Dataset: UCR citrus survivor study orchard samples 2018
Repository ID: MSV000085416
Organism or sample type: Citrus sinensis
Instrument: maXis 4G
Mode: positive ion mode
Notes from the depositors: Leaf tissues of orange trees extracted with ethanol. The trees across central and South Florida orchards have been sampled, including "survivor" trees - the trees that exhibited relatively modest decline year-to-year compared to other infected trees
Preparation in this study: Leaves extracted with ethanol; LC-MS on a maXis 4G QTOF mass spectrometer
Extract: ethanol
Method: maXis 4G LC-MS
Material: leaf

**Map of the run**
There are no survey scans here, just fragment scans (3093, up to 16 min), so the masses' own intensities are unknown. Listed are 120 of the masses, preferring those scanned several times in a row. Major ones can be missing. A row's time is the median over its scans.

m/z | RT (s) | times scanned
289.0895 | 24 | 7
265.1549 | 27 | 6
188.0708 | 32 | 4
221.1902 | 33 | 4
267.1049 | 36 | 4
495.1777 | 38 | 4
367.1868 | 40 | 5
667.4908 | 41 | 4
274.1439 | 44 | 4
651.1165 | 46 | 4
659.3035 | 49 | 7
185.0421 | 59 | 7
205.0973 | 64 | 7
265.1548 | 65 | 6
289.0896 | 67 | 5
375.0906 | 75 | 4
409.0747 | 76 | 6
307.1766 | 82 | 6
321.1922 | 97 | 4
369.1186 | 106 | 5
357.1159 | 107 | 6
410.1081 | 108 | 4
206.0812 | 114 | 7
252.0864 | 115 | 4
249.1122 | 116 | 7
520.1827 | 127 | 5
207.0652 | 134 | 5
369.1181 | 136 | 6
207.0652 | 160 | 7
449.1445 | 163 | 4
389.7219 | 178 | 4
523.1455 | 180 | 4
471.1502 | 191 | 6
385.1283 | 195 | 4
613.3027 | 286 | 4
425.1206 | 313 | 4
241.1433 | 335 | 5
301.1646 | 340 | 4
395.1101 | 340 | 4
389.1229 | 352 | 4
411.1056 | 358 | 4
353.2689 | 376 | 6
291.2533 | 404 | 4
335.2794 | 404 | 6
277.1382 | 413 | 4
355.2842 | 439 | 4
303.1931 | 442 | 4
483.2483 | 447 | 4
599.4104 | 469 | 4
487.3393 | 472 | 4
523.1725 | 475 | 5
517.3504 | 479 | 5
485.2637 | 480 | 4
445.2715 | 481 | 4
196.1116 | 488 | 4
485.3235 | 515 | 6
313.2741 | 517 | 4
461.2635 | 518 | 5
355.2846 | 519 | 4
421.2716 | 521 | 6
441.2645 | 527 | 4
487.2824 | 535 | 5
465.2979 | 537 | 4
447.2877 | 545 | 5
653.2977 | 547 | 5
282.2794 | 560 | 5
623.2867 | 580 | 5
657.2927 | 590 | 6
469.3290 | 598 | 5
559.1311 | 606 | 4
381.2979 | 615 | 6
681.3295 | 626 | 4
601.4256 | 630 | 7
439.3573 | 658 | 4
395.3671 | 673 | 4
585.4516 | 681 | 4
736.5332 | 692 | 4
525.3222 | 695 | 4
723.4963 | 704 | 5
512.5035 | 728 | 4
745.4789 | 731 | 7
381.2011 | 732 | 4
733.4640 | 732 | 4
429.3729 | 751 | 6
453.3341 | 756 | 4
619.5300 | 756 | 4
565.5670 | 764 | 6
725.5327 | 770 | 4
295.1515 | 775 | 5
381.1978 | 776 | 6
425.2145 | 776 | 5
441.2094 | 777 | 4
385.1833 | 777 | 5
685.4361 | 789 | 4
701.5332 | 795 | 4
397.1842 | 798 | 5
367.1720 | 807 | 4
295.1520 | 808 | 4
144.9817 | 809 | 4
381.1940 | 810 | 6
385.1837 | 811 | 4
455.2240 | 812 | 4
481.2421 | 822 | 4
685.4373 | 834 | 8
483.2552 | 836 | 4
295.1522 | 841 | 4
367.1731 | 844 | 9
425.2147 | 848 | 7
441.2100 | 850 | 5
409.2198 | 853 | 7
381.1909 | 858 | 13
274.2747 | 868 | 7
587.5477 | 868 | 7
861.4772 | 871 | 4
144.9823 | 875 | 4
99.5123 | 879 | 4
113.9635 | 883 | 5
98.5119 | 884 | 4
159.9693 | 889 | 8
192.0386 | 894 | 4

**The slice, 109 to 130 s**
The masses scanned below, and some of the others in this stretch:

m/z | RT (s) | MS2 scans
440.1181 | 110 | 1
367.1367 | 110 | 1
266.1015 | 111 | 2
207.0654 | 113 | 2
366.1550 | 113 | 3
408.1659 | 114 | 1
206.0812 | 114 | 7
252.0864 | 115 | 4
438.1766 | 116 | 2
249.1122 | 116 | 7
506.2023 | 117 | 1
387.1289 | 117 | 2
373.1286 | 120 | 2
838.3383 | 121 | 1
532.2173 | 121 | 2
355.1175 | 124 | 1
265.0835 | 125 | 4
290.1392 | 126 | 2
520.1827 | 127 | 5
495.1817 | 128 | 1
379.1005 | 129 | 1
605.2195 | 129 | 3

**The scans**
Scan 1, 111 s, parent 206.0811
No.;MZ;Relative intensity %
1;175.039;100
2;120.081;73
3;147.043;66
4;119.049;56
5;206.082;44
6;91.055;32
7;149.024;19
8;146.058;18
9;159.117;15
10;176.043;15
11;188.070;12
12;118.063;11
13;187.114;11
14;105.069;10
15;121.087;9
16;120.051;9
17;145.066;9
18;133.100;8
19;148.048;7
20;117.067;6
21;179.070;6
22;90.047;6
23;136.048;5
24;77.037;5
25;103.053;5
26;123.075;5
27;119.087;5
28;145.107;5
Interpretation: Likely formula C11H11NO3 ([M+H]+, ion C11H12NO3+). A better scan would help confirm this. (p = 0.84).
Annotated peaks: 103.053: C8H7+ | 105.069: C8H9+ | 119.049: C8H7O+ | 120.081: C8H10N+ | 149.024: C8H5O3+ | 175.039: C10H7O3+ | 179.070: C10H11O3+ | 188.070: C11H10NO2+ | 206.082: C11H12NO3+ precursor

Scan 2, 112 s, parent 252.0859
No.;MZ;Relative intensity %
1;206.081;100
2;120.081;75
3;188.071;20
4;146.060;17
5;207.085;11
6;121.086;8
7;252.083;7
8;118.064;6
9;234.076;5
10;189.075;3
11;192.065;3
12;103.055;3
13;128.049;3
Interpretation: Composition C12H14NO5+; not identified further. (p = 1.00). Class: Carboxylic acids and derivatives.
Annotated peaks: 120.081: C8H10N+ | 146.060: C9H8NO+ | 188.071: C11H10NO2+ | 206.081: C11H12NO3+ | 234.076: C12H12NO4+

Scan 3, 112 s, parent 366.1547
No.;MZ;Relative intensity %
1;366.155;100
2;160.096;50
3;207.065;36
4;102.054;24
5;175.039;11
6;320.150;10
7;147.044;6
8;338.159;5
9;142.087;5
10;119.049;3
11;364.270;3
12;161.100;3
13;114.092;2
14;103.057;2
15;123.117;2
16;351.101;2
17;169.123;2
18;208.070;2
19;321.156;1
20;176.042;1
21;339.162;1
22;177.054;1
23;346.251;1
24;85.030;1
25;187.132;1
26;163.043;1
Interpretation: Likely formula C18H23NO7 ([M+H]+, ion C18H24NO7+). (p = 0.72).
Possible structures for C18H23NO7 [M+H]+ (probability): COc1cc(C=CC(=O)OC2CC(C(=O)[O-])[N+](C)(C)C2)cc(OC)c1O (in silico) 15% | COc1cc(C=CC(=O)OC2CCN(C)C(C(=O)O)C2)cc(OC)c1O (in silico) 3% | none of these 82%
Annotated peaks: 102.054: C4H8NO2+ | 114.092: C6H12NO+ | 119.049: C8H7O+ | 142.087: C7H12NO2+ | 147.044: C9H7O2+ | 160.096: C7H14NO3+ | 175.039: C10H7O3+ | 207.065: C11H11O4+ | 320.150: C17H22NO5+ | 338.159: C17H24NO6+ | 366.155: C18H24NO7+ precursor

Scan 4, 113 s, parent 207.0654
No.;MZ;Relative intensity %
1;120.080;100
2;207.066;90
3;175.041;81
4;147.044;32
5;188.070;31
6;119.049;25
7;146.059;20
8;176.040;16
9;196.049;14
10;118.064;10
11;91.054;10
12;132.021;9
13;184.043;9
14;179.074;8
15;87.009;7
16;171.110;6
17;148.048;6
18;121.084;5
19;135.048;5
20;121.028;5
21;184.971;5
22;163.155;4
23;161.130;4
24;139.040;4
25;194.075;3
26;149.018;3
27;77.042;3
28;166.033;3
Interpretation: Losses from the precursor: C2H4O2 to 147.044. Small ions: 91.054 C7H7+. No confident formula. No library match.

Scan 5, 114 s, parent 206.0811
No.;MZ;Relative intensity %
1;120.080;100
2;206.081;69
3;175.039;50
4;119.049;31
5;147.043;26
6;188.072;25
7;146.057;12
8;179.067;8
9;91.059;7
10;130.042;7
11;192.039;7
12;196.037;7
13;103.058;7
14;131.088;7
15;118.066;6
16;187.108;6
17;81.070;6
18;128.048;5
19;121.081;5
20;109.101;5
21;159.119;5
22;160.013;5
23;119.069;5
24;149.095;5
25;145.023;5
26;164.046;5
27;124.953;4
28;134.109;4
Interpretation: Composition C11H12NO3+; not identified further. A better scan would help confirm this. (p = 0.97).
Annotated peaks: 81.070: C6H9+ | 118.066: C8H8N+ | 119.049: C8H7O+ | 120.080: C8H10N+ | 128.048: C9H6N+ | 147.043: C9H7O2+ | 175.039: C10H7O3+ | 206.081: C11H12NO3+ precursor

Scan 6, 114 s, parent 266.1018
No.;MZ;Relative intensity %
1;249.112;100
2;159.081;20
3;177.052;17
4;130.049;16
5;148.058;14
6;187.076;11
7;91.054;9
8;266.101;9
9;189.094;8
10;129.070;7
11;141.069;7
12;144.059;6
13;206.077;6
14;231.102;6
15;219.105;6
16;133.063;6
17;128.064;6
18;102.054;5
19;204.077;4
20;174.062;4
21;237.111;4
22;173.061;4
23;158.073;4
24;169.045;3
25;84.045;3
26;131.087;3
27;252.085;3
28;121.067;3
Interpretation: Composition C13H16NO5+; not identified further. A better scan would help confirm this. Some main peaks are unassigned, so the spectrum may be mixed.

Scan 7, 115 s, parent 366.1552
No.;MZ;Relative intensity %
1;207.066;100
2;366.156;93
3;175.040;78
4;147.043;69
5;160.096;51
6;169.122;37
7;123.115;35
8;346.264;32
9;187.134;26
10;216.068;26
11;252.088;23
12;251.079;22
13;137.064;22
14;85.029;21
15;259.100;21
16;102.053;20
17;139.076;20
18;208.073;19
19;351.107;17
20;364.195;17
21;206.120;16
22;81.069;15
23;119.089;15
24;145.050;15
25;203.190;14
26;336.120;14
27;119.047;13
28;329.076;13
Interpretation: Composition C18H24NO7+; not identified further. A better scan would help confirm this.

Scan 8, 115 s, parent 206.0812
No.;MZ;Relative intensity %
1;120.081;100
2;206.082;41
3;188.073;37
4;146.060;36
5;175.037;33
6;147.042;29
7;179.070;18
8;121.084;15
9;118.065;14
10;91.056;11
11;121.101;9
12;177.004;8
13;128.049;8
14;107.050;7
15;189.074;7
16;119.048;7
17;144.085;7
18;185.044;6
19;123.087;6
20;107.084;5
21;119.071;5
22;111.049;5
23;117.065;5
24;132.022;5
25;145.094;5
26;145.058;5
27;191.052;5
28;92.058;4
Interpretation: Composition C11H12NO3+; not identified further. A better scan would help confirm this. (p = 0.97).
Annotated peaks: 118.065: C8H8N+ | 119.048: C8H7O+ | 120.081: C8H10N+ | 128.049: C9H6N+ | 146.060: C9H8NO+ | 179.070: C10H11O3+ | 206.082: C11H12NO3+ precursor

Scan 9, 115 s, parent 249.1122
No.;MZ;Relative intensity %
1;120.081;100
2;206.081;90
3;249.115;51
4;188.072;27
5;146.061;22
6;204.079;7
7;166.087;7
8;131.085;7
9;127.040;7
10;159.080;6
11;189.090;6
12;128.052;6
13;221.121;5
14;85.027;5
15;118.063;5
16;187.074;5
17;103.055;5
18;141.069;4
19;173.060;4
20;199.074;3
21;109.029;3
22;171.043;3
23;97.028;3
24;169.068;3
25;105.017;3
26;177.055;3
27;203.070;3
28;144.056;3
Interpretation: Small ions: 131.085 C10H11+, 120.081 C8H10N+. No confident formula. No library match.

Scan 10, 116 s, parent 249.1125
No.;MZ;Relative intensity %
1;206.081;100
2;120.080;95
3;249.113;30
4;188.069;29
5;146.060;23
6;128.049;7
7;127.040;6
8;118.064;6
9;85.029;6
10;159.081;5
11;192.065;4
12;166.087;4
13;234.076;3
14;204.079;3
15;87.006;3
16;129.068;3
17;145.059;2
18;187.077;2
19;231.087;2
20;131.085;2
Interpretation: Small ions: 128.049 C9H6N+, 85.029 C4H5O2+. No confident formula. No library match.

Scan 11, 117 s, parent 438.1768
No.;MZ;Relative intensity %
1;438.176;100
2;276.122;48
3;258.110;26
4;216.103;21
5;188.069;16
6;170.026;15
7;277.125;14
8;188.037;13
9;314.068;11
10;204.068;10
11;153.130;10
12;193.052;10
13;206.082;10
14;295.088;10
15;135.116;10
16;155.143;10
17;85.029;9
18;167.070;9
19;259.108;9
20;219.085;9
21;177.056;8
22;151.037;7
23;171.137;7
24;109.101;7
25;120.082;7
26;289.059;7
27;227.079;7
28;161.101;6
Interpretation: Ion formula probably C21H28NO9+. (p = 0.63).
Annotated peaks: 85.029: C4H5O2+ | 109.101: C8H13+ | 135.116: C10H15+ | 155.143: C10H19O+ | 167.070: C9H11O3+ | 171.137: C10H19O2+ | 193.052: C13H7NO+• | 216.103: C13H14NO2+ | 219.085: C9H15O6+ | 227.079: C10H13NO5+• | 258.110: C12H18O6+• | 276.122: C15H18NO4+ | 438.176: C21H28NO9+ precursor

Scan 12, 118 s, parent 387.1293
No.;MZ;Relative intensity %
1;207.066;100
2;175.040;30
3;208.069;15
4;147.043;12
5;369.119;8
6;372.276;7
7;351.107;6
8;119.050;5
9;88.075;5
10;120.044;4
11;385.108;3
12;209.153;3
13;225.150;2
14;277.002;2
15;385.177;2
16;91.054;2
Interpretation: Ion formula probably C17H23O10+. This ion alone may not settle the call. (p = 0.87).
Annotated peaks: 119.050: C8H7O+ | 207.066: C11H11O4+ | 351.107: C17H19O8+

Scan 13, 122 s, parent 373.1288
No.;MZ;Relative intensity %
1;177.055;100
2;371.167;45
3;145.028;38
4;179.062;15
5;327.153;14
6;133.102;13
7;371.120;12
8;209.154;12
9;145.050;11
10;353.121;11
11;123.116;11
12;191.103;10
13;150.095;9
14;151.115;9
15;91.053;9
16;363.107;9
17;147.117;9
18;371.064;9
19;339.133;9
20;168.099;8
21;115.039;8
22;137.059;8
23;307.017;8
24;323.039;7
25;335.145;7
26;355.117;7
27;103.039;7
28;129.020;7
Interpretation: Likely formula C20H20O7 ([M+H]+, ion C20H21O7+). A better scan would help confirm this. (p = 0.78).
Annotated peaks: 103.039: C4H7O3+ | 115.039: C5H7O3+ | 123.116: C9H15+ | 133.102: C10H13+ | 137.059: C8H9O2+ | 145.028: C9H5O2+ | 145.050: C6H9O4+ | 147.117: C11H15+ | 177.055: C10H9O3+ | 355.117: C20H19O6+

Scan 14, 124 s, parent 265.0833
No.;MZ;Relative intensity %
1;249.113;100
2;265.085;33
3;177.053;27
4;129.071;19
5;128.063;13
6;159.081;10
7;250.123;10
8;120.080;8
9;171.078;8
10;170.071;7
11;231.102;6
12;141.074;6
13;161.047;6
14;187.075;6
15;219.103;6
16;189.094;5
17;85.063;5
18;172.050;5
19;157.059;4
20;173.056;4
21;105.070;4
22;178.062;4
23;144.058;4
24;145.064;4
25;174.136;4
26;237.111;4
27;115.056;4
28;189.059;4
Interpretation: Ion formula probably C15H14NaO3+. This ion alone may not settle the call. Some main peaks are unassigned, so the spectrum may be mixed.

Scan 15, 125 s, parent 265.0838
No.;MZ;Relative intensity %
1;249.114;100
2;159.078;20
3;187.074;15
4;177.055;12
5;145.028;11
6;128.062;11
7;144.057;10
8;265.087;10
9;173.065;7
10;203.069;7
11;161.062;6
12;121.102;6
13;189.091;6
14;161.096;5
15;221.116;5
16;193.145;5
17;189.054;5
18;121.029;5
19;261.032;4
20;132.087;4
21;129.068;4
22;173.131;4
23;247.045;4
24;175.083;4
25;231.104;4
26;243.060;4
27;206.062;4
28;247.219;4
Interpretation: Composition C15H14NaO3+; not identified further. This ion alone may not settle the call. Some main peaks are unassigned, so the spectrum may be mixed.

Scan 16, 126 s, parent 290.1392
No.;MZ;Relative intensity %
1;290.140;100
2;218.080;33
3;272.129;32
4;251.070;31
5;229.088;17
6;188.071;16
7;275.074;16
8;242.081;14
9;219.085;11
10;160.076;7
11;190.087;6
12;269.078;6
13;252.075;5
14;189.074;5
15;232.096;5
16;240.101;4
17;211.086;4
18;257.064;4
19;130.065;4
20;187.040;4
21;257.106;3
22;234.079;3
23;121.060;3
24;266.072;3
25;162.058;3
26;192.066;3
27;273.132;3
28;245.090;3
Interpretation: Ion formula probably C16H20NO4+. A better scan would help confirm this. (p = 0.81).
Annotated peaks: 130.065: C9H8N+ | 160.076: C10H10NO+ | 188.071: C11H10NO2+ | 190.087: C11H12NO2+ | 192.066: C10H10NO3+ | 218.080: C12H12NO3+ | 232.096: C13H14NO3+ | 240.101: C15H14NO2+ | 242.081: C14H12NO3+ | 272.129: C16H18NO3+ | 290.140: C16H20NO4+ precursor

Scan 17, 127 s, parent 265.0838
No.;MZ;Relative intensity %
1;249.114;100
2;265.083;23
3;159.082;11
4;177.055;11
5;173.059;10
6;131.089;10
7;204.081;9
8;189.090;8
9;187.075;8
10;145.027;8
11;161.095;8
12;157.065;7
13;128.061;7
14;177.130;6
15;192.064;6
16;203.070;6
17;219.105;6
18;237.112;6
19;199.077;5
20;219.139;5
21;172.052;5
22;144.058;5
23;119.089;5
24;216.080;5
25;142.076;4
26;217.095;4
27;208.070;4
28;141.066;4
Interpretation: Ion formula probably C15H14NaO3+. This ion alone may not settle the call. Some main peaks are unassigned, so the spectrum may be mixed.

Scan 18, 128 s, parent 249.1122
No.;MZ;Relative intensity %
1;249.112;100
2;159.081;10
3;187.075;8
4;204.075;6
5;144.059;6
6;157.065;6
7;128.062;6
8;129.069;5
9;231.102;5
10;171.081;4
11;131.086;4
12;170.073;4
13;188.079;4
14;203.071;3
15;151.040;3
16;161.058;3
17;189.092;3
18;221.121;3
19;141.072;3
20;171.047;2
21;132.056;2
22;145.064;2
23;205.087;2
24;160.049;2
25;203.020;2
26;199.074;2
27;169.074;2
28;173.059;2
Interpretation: Composition C14H17O4+; not identified further.

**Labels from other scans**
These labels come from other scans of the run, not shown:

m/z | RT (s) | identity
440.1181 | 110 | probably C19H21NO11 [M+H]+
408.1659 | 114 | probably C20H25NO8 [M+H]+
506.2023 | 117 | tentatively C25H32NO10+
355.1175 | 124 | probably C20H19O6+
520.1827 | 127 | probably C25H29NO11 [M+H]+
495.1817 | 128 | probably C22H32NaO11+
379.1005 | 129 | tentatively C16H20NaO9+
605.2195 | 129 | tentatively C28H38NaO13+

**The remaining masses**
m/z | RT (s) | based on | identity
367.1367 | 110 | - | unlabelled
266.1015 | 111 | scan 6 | probably C13H16NO5+ (the spectrum may be mixed)
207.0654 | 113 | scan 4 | unlabelled
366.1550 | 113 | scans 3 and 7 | probably C18H23NO7 [M+H]+
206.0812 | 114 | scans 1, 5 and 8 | probably C11H11NO3 [M+H]+
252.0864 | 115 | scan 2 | C12H14NO5+
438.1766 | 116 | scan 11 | tentatively C21H28NO9+
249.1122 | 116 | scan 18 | probably C14H17O4+
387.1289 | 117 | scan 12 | tentatively C17H23O10+
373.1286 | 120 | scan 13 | probably C20H20O7 [M+H]+
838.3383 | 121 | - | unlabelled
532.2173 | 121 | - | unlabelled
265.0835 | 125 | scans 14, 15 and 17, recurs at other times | tentatively C15H14NaO3+ (the spectrum may be mixed) (perhaps background, or a peak's tail)
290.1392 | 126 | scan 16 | tentatively C16H20NO4+